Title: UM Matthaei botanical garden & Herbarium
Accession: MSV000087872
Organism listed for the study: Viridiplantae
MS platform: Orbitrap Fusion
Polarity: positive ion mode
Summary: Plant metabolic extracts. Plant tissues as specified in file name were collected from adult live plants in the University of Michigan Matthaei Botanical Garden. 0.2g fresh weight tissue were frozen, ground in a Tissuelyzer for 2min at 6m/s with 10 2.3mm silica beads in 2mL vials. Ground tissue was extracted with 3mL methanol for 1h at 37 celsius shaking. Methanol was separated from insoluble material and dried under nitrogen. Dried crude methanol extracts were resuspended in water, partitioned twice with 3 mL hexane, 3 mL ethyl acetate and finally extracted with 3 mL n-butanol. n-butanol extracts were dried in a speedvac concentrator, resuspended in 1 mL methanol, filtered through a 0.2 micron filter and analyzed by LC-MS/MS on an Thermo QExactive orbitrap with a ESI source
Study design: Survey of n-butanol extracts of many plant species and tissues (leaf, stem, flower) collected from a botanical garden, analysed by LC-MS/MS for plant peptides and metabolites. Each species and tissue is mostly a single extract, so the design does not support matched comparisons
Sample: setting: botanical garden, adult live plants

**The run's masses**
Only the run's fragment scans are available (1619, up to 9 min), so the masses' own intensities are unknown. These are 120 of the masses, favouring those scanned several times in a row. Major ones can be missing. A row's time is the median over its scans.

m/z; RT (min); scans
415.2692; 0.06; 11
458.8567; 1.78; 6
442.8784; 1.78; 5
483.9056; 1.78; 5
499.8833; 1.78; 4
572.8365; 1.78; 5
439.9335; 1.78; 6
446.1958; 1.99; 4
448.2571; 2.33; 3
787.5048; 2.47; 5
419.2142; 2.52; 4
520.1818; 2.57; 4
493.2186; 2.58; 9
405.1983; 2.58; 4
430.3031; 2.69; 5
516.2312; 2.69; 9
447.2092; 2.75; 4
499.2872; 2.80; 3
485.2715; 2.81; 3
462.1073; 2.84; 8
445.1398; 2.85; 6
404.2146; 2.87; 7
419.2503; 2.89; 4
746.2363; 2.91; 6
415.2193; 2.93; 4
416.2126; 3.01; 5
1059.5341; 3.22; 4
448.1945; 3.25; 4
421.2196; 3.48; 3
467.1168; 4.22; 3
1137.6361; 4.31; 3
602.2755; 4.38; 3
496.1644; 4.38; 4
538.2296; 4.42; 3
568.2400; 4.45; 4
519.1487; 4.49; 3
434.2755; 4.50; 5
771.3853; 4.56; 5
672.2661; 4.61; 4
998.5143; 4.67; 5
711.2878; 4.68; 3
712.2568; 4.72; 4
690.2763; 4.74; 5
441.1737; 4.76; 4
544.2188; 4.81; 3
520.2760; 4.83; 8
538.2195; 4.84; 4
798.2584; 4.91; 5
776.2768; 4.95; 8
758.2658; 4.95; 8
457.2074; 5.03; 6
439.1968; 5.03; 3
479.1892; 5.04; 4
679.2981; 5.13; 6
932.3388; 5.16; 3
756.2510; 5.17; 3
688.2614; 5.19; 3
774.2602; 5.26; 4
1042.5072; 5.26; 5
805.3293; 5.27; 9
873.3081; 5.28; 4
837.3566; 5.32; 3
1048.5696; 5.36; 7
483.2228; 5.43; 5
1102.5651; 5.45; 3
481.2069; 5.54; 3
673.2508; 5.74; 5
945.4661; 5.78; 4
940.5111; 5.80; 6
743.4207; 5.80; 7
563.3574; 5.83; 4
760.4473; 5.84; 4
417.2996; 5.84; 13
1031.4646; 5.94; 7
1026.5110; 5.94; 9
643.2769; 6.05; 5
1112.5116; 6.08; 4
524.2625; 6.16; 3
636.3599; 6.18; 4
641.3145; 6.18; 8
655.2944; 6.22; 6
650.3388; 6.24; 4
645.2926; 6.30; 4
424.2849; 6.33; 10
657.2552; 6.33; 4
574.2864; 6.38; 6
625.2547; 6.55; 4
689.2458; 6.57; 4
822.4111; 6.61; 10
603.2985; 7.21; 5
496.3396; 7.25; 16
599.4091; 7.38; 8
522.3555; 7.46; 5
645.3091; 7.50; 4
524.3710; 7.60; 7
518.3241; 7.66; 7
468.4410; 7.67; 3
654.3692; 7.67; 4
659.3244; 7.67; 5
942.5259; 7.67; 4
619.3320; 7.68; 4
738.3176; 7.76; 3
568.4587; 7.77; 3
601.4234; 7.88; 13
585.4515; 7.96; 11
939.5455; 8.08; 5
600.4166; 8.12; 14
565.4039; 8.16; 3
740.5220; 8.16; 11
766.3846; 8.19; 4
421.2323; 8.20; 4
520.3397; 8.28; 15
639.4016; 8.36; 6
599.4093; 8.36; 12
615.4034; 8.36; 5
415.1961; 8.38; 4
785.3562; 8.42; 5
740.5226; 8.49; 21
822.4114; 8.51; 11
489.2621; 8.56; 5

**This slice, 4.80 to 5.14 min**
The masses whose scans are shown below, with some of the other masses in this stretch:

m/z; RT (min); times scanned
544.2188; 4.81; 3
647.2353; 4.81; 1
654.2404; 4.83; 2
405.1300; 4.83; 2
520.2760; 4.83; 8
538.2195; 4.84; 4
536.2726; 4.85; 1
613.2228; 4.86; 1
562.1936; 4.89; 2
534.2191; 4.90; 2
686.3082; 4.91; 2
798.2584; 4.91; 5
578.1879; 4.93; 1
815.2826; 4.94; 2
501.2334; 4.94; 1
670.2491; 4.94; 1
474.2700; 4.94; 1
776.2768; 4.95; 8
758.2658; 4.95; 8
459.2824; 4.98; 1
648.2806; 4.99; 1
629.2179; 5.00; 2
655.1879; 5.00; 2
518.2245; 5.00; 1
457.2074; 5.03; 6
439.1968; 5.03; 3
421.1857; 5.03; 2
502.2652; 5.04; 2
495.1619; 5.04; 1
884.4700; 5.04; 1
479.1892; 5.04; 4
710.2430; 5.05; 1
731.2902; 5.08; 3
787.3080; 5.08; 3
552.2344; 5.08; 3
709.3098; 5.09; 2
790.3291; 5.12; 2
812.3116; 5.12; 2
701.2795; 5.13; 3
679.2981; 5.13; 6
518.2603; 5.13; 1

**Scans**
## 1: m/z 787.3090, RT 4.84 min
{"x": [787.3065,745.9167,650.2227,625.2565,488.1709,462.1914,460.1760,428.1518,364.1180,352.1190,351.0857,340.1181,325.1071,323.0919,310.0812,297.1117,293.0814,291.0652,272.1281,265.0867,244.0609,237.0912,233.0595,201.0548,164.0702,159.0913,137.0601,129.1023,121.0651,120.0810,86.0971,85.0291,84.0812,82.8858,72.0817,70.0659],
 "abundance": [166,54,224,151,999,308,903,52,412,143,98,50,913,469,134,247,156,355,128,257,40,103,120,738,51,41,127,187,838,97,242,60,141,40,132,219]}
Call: Ion C42H47N2O13+, likely [M+H]+ of C42H46N2O13; structure open.

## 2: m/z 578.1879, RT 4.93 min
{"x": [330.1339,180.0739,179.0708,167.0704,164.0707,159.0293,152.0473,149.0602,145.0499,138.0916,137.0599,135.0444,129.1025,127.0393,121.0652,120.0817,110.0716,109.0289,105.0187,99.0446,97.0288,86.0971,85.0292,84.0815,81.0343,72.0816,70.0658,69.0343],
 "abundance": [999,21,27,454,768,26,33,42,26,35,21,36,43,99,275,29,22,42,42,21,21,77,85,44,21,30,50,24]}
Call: Ion C27H32NO13+, likely [M+H]+ of C27H31NO13; structure open.

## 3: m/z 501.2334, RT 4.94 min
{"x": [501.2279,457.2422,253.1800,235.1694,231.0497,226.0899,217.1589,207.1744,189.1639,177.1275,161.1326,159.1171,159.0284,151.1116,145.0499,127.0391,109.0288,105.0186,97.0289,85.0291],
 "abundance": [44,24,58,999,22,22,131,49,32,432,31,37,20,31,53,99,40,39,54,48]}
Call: Ion formula C24H37O11+; adduct and structure open.

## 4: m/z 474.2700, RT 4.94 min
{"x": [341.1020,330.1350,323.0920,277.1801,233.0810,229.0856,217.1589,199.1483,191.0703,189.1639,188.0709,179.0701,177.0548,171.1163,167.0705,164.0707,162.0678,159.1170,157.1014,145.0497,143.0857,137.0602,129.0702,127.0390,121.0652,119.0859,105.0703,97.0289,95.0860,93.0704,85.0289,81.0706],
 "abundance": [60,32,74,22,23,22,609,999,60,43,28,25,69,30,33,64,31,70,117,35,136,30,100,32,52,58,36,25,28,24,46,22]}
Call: Ion C23H40NO9+, likely [M+NH4]+ of C23H36O9; structure open. Class: Prenol lipids.

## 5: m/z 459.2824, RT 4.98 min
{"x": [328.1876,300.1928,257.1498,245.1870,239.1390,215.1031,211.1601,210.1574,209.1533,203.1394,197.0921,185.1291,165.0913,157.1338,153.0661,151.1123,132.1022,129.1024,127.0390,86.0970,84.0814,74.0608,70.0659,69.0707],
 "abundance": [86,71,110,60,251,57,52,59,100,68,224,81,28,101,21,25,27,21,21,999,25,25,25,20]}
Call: Ion C21H39N4O7+, likely [M+H]+ of C21H38N4O7; structure open. Class: Carboxylic acids and derivatives.

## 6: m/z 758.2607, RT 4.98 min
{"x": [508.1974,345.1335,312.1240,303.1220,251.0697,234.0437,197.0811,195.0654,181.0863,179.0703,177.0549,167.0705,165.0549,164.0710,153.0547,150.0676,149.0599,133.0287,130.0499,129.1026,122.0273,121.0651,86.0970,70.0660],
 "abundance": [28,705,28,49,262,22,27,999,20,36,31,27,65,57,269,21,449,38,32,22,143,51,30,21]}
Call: Tentative composition C36H44N3O13S+.

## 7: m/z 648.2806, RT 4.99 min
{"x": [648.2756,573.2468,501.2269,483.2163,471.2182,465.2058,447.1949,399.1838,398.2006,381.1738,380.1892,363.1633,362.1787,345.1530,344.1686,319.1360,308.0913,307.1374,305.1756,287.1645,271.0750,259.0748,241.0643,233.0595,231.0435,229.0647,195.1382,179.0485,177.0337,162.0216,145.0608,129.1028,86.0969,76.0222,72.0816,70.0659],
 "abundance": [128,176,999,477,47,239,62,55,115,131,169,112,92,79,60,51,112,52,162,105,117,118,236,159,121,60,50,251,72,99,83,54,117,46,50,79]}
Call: Tentative composition C36H42NO10+.

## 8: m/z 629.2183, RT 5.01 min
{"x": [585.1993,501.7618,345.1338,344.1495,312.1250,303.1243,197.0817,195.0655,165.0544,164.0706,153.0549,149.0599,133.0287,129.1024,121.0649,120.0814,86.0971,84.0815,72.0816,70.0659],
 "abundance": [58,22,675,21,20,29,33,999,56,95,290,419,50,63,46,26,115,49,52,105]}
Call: Small ions: 153.0549 C8H9O3+, 129.1024 C6H13N2O+, 86.0971 C5H12N+, 72.0816 C4H10N+, 70.0659 C4H8N+. Ranked ion formulas (unconfirmed): C27H37N2O15+, score 0.55. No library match.

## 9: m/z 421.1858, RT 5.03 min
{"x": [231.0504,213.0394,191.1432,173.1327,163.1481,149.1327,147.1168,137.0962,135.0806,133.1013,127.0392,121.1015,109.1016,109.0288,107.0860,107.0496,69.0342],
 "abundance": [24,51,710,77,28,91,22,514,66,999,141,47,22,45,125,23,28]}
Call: Ion formula C22H29O8+; adduct and structure open.

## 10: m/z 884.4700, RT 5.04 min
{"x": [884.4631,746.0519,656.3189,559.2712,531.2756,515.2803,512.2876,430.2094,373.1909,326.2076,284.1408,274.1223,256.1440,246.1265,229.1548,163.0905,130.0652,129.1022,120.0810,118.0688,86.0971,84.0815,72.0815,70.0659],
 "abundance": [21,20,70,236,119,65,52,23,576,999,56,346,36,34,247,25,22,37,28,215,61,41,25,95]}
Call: Small ions: 86.0971 C5H12N+, 70.0659 C4H8N+. Formula: undetermined. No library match.

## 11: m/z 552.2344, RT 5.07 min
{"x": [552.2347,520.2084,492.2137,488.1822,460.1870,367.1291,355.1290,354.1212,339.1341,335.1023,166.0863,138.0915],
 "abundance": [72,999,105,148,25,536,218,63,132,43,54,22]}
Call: Ion C29H34N3O8+, likely [M+H]+ of C29H33N3O8; structure open.

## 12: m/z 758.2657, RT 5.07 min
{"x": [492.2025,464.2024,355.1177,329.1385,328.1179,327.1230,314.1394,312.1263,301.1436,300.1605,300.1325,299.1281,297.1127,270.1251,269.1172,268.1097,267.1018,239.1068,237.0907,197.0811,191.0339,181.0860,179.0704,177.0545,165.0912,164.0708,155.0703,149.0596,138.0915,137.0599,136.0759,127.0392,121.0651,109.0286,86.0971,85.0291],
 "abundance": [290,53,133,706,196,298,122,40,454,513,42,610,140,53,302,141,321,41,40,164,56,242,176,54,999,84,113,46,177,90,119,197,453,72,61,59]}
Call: Tentative composition C37H44NO16+.

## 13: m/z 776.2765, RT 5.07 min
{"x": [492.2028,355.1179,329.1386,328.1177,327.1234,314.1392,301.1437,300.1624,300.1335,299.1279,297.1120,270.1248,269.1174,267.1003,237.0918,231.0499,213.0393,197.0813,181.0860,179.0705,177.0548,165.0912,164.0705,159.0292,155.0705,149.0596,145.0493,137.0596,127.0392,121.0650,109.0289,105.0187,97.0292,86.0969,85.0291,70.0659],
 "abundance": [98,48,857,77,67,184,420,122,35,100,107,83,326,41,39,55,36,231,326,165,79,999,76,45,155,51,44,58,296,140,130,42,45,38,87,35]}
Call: Tentative composition C37H46NO17+. A better scan would help confirm this.

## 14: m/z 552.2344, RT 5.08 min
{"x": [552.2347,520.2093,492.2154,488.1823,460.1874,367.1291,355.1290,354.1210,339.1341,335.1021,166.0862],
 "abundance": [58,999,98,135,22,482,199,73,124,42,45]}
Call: Mass differences fit CH4O to 520.2093. Ion C29H34N3O8+, likely [M+H]+ of C29H33N3O8; structure open. Class: Tetrapyrroles and derivatives.

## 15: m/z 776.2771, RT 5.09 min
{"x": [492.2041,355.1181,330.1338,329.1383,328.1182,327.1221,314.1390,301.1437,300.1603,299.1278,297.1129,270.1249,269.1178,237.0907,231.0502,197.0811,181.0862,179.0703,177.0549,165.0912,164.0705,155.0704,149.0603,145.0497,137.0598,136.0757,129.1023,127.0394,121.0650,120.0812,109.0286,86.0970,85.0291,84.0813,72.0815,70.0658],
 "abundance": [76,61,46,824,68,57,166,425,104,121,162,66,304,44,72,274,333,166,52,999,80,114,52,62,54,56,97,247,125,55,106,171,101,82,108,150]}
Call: Tentative composition C37H46NO17+. A better scan would help confirm this.

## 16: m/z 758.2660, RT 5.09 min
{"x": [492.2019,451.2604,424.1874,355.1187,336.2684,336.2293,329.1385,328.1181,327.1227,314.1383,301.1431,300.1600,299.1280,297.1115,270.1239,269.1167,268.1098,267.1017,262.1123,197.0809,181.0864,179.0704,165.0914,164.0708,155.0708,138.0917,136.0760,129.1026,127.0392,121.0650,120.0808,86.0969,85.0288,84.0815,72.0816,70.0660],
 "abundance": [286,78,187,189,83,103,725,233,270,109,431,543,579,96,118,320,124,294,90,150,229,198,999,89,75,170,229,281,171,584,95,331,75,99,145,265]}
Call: Tentative composition C37H44NO16+.

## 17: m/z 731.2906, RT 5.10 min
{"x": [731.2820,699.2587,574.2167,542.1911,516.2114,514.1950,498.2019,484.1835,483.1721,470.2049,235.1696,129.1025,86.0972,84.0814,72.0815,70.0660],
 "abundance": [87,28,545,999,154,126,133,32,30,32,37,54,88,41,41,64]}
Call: Small ions: 129.1025 C6H13N2O+, 86.0972 C5H12N+. Formula: undetermined. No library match.

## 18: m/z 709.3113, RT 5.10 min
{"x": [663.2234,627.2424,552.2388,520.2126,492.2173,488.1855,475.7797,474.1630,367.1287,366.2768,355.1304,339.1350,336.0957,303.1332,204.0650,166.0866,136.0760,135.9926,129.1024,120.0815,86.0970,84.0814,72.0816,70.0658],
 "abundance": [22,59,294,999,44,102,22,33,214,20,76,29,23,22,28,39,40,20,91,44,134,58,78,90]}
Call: Small ions: 129.1024 C6H13N2O+, 86.0970 C5H12N+, 84.0814 C5H10N+, 70.0658 C4H8N+. Formula: undetermined. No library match.

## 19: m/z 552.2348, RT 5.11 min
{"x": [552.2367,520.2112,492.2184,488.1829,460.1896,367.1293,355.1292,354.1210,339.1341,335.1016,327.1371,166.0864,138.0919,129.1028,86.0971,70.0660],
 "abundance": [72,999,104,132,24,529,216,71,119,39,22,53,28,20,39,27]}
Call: Ion C29H34N3O8+, likely [M+H]+ of C29H33N3O8; structure open.

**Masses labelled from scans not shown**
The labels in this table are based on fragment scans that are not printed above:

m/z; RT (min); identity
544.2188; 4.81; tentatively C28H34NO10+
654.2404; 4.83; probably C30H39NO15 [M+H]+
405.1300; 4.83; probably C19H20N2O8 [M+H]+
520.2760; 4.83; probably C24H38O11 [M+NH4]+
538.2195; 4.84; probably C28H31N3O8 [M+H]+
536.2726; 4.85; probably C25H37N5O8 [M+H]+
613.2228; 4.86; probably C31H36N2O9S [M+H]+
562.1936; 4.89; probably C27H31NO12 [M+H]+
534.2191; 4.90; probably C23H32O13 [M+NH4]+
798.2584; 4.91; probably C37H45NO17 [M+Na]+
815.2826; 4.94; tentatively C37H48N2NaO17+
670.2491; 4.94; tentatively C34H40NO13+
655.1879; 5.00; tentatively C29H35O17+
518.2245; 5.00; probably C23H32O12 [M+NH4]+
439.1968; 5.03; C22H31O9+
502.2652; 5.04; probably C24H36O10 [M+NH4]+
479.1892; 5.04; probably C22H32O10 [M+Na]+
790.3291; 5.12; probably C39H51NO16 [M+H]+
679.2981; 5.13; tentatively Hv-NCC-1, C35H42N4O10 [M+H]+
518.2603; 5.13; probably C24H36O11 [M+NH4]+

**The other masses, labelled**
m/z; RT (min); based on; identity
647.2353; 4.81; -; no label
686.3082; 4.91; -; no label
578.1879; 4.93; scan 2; probably C27H31NO13 [M+H]+
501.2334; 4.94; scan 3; C24H37O11+
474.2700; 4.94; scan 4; probably C23H36O9 [M+NH4]+
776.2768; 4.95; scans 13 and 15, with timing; probably [M+H]+ of the molecule that gives 798.2584 (C37H45NO17)
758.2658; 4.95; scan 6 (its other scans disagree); tentatively C36H44N3O13S+
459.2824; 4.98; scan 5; probably C21H38N4O7 [M+H]+
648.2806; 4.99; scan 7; tentatively C36H42NO10+
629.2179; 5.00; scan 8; no label
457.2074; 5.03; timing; probably [M+H]+ of the molecule that gives 479.1892 (C22H32O10)
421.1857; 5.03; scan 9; C22H29O8+
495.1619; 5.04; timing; probably [M+K]+ of the molecule that gives 479.1892 (C22H32O10)
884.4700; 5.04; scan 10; no label
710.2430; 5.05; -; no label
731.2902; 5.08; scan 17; no label
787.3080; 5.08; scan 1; probably C42H46N2O13 [M+H]+
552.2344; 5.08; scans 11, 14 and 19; probably C29H33N3O8 [M+H]+
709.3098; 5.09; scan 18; no label
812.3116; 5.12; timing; probably [M+Na]+ of the molecule that gives 790.3291 (C39H51NO16)
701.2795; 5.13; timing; probably [M+Na]+ of the molecule that gives 679.2981 (tentatively Hv-NCC-1)

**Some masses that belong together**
- At 4.91 min, 2 masses probably come from one molecule, C37H45NO17: 798.2584 [M+Na]+ and 776.2768 [M+H]+.
- At 5.04 min, 3 masses probably come from one molecule, C22H32O10: 479.1892 [M+Na]+, 457.2074 [M+H]+ and 495.1619 [M+K]+.
- At 5.12 min, 2 masses probably come from one molecule, C39H51NO16: 790.3291 [M+H]+ and 812.3116 [M+Na]+.
- At 5.13 min, 2 masses probably come from one molecule, tentatively Hv-NCC-1 (C35H42N4O10): 679.2981 [M+H]+ and 701.2795 [M+Na]+.